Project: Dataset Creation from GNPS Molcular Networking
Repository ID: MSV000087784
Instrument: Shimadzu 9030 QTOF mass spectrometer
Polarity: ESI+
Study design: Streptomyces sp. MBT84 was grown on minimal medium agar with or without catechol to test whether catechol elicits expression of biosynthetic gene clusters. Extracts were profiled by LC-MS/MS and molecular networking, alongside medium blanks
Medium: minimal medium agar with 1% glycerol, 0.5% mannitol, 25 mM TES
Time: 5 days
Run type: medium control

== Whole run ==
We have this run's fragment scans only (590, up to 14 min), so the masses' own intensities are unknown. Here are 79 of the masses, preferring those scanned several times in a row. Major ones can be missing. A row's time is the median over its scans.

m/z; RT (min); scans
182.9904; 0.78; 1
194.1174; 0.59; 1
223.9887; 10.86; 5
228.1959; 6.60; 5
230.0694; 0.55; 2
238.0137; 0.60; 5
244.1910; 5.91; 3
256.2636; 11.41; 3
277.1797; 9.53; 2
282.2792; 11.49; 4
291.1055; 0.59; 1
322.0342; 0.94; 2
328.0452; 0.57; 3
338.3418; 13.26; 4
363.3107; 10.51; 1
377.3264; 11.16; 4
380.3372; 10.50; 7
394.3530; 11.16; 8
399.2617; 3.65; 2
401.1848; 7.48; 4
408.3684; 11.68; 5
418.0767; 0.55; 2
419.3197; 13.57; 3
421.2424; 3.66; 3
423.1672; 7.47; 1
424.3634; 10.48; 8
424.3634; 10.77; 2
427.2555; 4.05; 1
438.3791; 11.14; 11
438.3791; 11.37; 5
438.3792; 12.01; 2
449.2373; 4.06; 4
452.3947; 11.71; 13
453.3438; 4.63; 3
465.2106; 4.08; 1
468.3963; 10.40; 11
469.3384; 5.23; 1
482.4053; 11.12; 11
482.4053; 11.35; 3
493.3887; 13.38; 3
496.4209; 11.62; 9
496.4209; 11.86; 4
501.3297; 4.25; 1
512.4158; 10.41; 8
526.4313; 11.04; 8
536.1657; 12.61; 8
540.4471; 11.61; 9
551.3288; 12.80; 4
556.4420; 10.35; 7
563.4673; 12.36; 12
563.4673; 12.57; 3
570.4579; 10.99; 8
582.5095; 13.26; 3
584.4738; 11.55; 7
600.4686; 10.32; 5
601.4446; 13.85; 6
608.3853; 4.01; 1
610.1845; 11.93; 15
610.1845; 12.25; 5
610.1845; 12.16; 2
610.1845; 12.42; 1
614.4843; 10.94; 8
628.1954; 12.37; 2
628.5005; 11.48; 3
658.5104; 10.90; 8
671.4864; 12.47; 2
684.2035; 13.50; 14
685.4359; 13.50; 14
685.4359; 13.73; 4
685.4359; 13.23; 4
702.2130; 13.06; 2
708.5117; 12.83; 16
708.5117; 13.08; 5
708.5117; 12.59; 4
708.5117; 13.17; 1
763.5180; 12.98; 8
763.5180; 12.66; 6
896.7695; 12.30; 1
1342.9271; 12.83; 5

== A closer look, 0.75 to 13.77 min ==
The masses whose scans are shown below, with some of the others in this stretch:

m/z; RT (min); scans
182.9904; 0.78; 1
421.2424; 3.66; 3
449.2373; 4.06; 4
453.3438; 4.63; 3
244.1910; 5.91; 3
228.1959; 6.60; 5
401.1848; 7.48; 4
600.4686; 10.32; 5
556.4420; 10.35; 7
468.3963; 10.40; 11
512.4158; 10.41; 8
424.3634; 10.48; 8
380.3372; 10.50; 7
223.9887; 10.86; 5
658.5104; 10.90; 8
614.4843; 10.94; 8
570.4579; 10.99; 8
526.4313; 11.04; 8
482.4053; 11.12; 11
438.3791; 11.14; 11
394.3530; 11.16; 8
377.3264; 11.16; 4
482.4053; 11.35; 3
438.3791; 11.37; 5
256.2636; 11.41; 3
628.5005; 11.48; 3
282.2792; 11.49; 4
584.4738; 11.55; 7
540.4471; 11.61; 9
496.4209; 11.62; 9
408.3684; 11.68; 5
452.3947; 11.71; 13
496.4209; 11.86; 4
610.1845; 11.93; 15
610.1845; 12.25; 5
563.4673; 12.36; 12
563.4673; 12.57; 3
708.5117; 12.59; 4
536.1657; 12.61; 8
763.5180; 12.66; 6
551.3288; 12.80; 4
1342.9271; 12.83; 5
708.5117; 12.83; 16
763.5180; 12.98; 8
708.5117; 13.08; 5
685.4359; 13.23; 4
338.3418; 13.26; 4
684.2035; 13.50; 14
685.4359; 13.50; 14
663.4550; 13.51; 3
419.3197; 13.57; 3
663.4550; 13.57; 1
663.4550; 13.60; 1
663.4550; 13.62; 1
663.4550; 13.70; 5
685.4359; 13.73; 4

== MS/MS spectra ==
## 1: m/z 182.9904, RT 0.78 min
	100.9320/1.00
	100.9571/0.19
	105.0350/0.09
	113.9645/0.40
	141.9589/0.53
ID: Reads as inorganic or metal-containing ion. Estimated probability 0.65.

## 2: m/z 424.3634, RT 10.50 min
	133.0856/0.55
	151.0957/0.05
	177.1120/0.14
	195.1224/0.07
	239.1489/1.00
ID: Likely Laureth-5, CCCCCCCCCCCCOCCOCCOCCOCCOCCO or a close isomer (C22H46O6, [M+NH4]+). Estimated probability 0.79. Likely class: Organooxygen compounds.
Peak formulas, by exact mass:
  151.0957 C6H15O4+
  195.1224 C8H19O5+
  239.1489 C10H23O6+
Structure candidates for C22H46O6 [M+NH4]+, most likely first:
  0.44 Laureth-5, CCCCCCCCCCCCOCCOCCOCCOCCOCCO
  0.17 CCCCCCCCCCC(C)OCCOCCOCCOCCOCCO
  0.04 CCCCCCCCCC(CC)OCCOCCOCCOCCOCCO
  0.03 CCCCCCCC(CCCC)OCCOCCOCCOCCOCCO
  0.32 other

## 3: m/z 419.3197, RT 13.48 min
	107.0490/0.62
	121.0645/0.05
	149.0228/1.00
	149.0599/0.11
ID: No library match. Ranked ion formulas (unconfirmed): C23H47O4S+, score 0.34. Fragments with one fitting formula: 121.0645 C8H9O+, 107.0490 C7H7O+.

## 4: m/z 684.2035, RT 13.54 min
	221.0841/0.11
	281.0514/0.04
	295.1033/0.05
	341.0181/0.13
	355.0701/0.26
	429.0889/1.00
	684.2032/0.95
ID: Reads as siloxane background ion. Estimated probability 0.95.

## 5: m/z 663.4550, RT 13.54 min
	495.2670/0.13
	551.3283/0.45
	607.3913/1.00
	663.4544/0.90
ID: Likely Tris(2,4-di-tert-butylphenyl)phosphate, CC(C)(C)c1ccc(OP(=O)(Oc2ccc(C(C)(C)C)cc2C(C)(C)C)Oc2ccc(C(C)(C)C)cc2C(C)(C)C)c(C(C)(C)C)c1 (C42H63O4P, [M+H]+). Estimated probability 0.78. Likely class: Organic phosphoric acids and derivatives.
Peak formulas, by exact mass:
  495.2670 C30H40O4P+
  551.3283 C34H48O4P+
  607.3913 C38H56O4P+ (loss of C4H8)
  663.4544 precursor
Structure candidates for C42H63O4P [M+H]+, most likely first:
  0.78 Tris(2,4-di-tert-butylphenyl)phosphate, CC(C)(C)c1ccc(OP(=O)(Oc2ccc(C(C)(C)C)cc2C(C)(C)C)Oc2ccc(C(C)(C)C)cc2C(C)(C)C)c(C(C)(C)C)c1
  0.22 other

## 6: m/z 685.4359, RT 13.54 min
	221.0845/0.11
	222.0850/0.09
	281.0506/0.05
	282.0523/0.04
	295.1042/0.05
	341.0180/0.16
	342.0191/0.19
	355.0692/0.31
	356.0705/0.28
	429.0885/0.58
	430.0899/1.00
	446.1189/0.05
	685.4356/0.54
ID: Reads as siloxane background ion. Estimated probability 0.95.

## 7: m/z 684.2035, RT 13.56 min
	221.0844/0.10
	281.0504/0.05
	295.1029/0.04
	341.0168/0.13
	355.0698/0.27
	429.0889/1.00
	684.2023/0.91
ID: Reads as siloxane background ion. Estimated probability 0.95.

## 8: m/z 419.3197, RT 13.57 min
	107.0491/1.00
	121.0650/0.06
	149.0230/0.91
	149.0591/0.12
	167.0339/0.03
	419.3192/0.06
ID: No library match. Ranked ion formulas (unconfirmed): C23H47O4S+, score 0.34. Fragments with one fitting formula: 121.0650 C8H9O+, 107.0491 C7H7O+.

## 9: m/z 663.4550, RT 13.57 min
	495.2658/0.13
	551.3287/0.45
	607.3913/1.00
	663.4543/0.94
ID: Likely Tris(2,4-di-tert-butylphenyl)phosphate, CC(C)(C)c1ccc(OP(=O)(Oc2ccc(C(C)(C)C)cc2C(C)(C)C)Oc2ccc(C(C)(C)C)cc2C(C)(C)C)c(C(C)(C)C)c1 (C42H63O4P, [M+H]+). Estimated probability 0.78. Likely class: Organic phosphoric acids and derivatives.
Peak formulas, by exact mass:
  495.2658 C30H40O4P+
  551.3287 C34H48O4P+
  607.3913 C38H56O4P+ (loss of C4H8)
  663.4543 precursor
Structure candidates for C42H63O4P [M+H]+, most likely first:
  0.78 Tris(2,4-di-tert-butylphenyl)phosphate, CC(C)(C)c1ccc(OP(=O)(Oc2ccc(C(C)(C)C)cc2C(C)(C)C)Oc2ccc(C(C)(C)C)cc2C(C)(C)C)c(C(C)(C)C)c1
  0.22 other

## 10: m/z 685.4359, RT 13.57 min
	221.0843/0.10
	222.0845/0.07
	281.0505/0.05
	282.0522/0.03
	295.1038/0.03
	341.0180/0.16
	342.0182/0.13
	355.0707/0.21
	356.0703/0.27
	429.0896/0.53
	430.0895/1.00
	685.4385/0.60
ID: Reads as siloxane background ion. Estimated probability 0.95.

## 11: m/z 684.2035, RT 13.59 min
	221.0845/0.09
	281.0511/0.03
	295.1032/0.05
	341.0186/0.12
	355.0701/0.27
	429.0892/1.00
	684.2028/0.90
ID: Reads as siloxane background ion. Estimated probability 0.95.

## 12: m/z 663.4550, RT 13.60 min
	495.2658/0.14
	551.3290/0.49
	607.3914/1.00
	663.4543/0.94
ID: Likely Tris(2,4-di-tert-butylphenyl)phosphate, CC(C)(C)c1ccc(OP(=O)(Oc2ccc(C(C)(C)C)cc2C(C)(C)C)Oc2ccc(C(C)(C)C)cc2C(C)(C)C)c(C(C)(C)C)c1 (C42H63O4P, [M+H]+). Estimated probability 0.78. Likely class: Organic phosphoric acids and derivatives.
Peak formulas, by exact mass:
  495.2658 C30H40O4P+
  551.3290 C34H48O4P+
  607.3914 C38H56O4P+ (loss of C4H8)
  663.4543 precursor
Structure candidates for C42H63O4P [M+H]+, most likely first:
  0.78 Tris(2,4-di-tert-butylphenyl)phosphate, CC(C)(C)c1ccc(OP(=O)(Oc2ccc(C(C)(C)C)cc2C(C)(C)C)Oc2ccc(C(C)(C)C)cc2C(C)(C)C)c(C(C)(C)C)c1
  0.22 other

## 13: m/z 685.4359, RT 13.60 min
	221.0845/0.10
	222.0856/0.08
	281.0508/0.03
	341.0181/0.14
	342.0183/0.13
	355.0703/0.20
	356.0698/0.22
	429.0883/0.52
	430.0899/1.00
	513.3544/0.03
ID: Reads as siloxane background ion. Estimated probability 0.95.

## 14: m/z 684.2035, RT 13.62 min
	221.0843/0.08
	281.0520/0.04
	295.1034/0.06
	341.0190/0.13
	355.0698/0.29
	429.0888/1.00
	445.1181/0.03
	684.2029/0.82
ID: Reads as siloxane background ion. Estimated probability 0.95.

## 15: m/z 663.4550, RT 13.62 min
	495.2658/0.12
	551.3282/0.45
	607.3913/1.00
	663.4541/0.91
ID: Likely Tris(2,4-di-tert-butylphenyl)phosphate, CC(C)(C)c1ccc(OP(=O)(Oc2ccc(C(C)(C)C)cc2C(C)(C)C)Oc2ccc(C(C)(C)C)cc2C(C)(C)C)c(C(C)(C)C)c1 (C42H63O4P, [M+H]+). Estimated probability 0.78. Likely class: Organic phosphoric acids and derivatives.
Peak formulas, by exact mass:
  495.2658 C30H40O4P+
  551.3282 C34H48O4P+
  607.3913 C38H56O4P+ (loss of C4H8)
  663.4541 precursor
Structure candidates for C42H63O4P [M+H]+, most likely first:
  0.78 Tris(2,4-di-tert-butylphenyl)phosphate, CC(C)(C)c1ccc(OP(=O)(Oc2ccc(C(C)(C)C)cc2C(C)(C)C)Oc2ccc(C(C)(C)C)cc2C(C)(C)C)c(C(C)(C)C)c1
  0.22 other

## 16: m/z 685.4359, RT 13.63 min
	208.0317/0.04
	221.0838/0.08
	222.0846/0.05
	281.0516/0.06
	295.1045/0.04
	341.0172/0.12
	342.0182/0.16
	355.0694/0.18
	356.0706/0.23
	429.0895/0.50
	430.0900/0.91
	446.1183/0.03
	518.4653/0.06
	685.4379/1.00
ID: Reads as siloxane background ion. Estimated probability 0.95.

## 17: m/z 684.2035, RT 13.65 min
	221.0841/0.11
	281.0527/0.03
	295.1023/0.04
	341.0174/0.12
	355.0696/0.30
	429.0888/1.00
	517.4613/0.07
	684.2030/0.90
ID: Reads as siloxane background ion. Estimated probability 0.95.

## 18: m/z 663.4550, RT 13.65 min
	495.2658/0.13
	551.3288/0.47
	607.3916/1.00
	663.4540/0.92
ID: Likely Tris(2,4-di-tert-butylphenyl)phosphate, CC(C)(C)c1ccc(OP(=O)(Oc2ccc(C(C)(C)C)cc2C(C)(C)C)Oc2ccc(C(C)(C)C)cc2C(C)(C)C)c(C(C)(C)C)c1 (C42H63O4P, [M+H]+). Estimated probability 0.78. Likely class: Organic phosphoric acids and derivatives.
Peak formulas, by exact mass:
  495.2658 C30H40O4P+
  551.3288 C34H48O4P+
  607.3916 C38H56O4P+ (loss of C4H8)
  663.4540 precursor
Structure candidates for C42H63O4P [M+H]+, most likely first:
  0.78 Tris(2,4-di-tert-butylphenyl)phosphate, CC(C)(C)c1ccc(OP(=O)(Oc2ccc(C(C)(C)C)cc2C(C)(C)C)Oc2ccc(C(C)(C)C)cc2C(C)(C)C)c(C(C)(C)C)c1
  0.22 other

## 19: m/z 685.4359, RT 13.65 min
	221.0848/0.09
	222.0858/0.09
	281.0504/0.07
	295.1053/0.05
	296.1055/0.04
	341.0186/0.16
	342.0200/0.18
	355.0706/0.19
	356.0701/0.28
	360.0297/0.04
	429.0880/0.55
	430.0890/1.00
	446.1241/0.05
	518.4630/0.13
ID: Reads as siloxane background ion. Estimated probability 0.95.

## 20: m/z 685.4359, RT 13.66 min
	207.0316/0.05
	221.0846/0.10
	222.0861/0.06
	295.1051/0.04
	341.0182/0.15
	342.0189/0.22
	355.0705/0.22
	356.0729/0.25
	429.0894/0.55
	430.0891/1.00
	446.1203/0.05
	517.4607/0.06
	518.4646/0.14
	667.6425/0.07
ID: Reads as siloxane background ion. Estimated probability 0.95.

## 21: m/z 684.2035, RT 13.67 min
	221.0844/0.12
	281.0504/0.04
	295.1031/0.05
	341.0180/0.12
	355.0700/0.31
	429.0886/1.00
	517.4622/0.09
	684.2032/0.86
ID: Reads as siloxane background ion. Estimated probability 0.95.

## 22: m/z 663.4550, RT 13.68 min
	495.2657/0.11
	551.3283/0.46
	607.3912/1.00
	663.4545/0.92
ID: Likely Tris(2,4-di-tert-butylphenyl)phosphate, CC(C)(C)c1ccc(OP(=O)(Oc2ccc(C(C)(C)C)cc2C(C)(C)C)Oc2ccc(C(C)(C)C)cc2C(C)(C)C)c(C(C)(C)C)c1 (C42H63O4P, [M+H]+). Estimated probability 0.78. Likely class: Organic phosphoric acids and derivatives.
Peak formulas, by exact mass:
  495.2657 C30H40O4P+
  551.3283 C34H48O4P+
  607.3912 C38H56O4P+ (loss of C4H8)
  663.4545 precursor
Structure candidates for C42H63O4P [M+H]+, most likely first:
  0.78 Tris(2,4-di-tert-butylphenyl)phosphate, CC(C)(C)c1ccc(OP(=O)(Oc2ccc(C(C)(C)C)cc2C(C)(C)C)Oc2ccc(C(C)(C)C)cc2C(C)(C)C)c(C(C)(C)C)c1
  0.22 other

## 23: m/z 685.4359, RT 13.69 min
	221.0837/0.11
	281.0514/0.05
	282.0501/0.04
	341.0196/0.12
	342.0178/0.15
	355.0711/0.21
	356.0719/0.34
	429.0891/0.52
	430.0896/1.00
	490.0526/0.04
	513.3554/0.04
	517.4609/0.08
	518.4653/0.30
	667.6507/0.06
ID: Reads as siloxane background ion. Estimated probability 0.95.

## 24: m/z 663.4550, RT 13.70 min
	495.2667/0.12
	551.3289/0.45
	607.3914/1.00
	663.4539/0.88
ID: Likely Tris(2,4-di-tert-butylphenyl)phosphate, CC(C)(C)c1ccc(OP(=O)(Oc2ccc(C(C)(C)C)cc2C(C)(C)C)Oc2ccc(C(C)(C)C)cc2C(C)(C)C)c(C(C)(C)C)c1 (C42H63O4P, [M+H]+). Estimated probability 0.78. Likely class: Organic phosphoric acids and derivatives.
Peak formulas, by exact mass:
  495.2667 C30H40O4P+
  551.3289 C34H48O4P+
  607.3914 C38H56O4P+ (loss of C4H8)
  663.4539 precursor
Structure candidates for C42H63O4P [M+H]+, most likely first:
  0.78 Tris(2,4-di-tert-butylphenyl)phosphate, CC(C)(C)c1ccc(OP(=O)(Oc2ccc(C(C)(C)C)cc2C(C)(C)C)Oc2ccc(C(C)(C)C)cc2C(C)(C)C)c(C(C)(C)C)c1
  0.22 other

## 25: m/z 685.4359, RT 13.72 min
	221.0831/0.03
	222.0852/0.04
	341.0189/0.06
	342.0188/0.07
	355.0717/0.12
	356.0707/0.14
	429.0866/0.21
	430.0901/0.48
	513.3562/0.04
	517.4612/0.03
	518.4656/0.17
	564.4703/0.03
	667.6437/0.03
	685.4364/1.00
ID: Reads as siloxane background ion. Estimated probability 0.95.

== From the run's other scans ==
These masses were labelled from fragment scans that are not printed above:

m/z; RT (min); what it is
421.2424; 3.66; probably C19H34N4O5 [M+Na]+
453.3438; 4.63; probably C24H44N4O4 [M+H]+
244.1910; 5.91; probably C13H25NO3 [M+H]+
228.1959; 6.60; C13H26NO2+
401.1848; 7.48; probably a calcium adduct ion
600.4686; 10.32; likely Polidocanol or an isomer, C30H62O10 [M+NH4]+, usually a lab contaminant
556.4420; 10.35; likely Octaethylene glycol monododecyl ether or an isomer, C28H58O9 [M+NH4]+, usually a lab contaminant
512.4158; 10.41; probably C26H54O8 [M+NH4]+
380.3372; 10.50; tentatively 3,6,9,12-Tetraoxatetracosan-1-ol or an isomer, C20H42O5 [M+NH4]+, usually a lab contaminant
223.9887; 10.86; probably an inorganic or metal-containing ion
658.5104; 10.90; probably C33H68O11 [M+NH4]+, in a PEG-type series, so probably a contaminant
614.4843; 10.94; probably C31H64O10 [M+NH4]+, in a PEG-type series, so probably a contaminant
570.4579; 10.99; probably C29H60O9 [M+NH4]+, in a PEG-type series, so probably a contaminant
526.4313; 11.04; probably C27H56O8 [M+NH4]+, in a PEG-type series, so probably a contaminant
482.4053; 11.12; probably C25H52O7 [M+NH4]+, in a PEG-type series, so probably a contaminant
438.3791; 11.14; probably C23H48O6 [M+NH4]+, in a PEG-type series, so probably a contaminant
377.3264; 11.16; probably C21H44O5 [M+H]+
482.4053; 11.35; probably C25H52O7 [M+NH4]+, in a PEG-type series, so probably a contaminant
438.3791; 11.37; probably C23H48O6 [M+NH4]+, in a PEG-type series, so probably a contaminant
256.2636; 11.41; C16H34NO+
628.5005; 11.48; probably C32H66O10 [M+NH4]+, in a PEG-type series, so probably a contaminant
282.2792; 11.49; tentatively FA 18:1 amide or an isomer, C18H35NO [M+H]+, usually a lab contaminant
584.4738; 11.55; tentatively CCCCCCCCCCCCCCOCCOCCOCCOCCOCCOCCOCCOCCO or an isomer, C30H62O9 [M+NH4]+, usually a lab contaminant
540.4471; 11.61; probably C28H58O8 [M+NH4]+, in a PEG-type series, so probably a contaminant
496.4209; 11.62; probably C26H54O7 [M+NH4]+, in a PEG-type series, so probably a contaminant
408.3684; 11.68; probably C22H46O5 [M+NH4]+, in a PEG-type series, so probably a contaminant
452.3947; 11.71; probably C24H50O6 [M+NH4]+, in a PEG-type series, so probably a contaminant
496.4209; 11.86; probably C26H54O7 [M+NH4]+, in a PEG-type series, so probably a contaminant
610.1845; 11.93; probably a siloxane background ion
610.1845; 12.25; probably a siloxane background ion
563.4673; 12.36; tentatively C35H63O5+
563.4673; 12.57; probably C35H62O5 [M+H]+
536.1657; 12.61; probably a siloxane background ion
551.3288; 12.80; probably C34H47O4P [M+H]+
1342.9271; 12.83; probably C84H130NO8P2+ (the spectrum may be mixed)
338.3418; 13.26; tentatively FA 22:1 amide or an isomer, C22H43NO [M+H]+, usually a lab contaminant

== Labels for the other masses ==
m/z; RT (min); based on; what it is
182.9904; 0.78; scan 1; probably an inorganic or metal-containing ion
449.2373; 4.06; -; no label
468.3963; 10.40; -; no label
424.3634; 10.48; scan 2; likely Laureth-5 or an isomer, C22H46O6 [M+NH4]+, usually a lab contaminant
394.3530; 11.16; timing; probably [M+NH4]+ of the molecule that gives 377.3264 (C21H44O5)
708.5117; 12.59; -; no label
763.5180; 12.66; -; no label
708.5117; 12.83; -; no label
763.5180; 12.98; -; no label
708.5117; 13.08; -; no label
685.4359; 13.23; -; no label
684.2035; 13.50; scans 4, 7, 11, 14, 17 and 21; probably a siloxane background ion
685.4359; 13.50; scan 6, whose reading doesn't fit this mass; no label
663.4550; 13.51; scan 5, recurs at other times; likely Tris(2,4-di-tert-butylphenyl)phosphate, C42H63O4P [M+H]+, usually a lab contaminant (perhaps background, or a peak's tail)
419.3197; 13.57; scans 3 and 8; no label
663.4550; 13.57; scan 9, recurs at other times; likely Tris(2,4-di-tert-butylphenyl)phosphate, C42H63O4P [M+H]+, usually a lab contaminant (perhaps background, or a peak's tail)
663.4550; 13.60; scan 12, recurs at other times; likely Tris(2,4-di-tert-butylphenyl)phosphate, C42H63O4P [M+H]+, usually a lab contaminant (perhaps background, or a peak's tail)
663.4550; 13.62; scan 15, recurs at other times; likely Tris(2,4-di-tert-butylphenyl)phosphate, C42H63O4P [M+H]+, usually a lab contaminant (perhaps background, or a peak's tail)
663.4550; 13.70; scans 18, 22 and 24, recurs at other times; likely Tris(2,4-di-tert-butylphenyl)phosphate, C42H63O4P [M+H]+, usually a lab contaminant (perhaps background, or a peak's tail)
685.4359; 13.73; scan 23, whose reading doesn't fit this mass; no label

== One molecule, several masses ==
- At 11.16 min, 2 masses probably come from one molecule, C21H44O5: 377.3264 [M+H]+ and 394.3530 [M+NH4]+.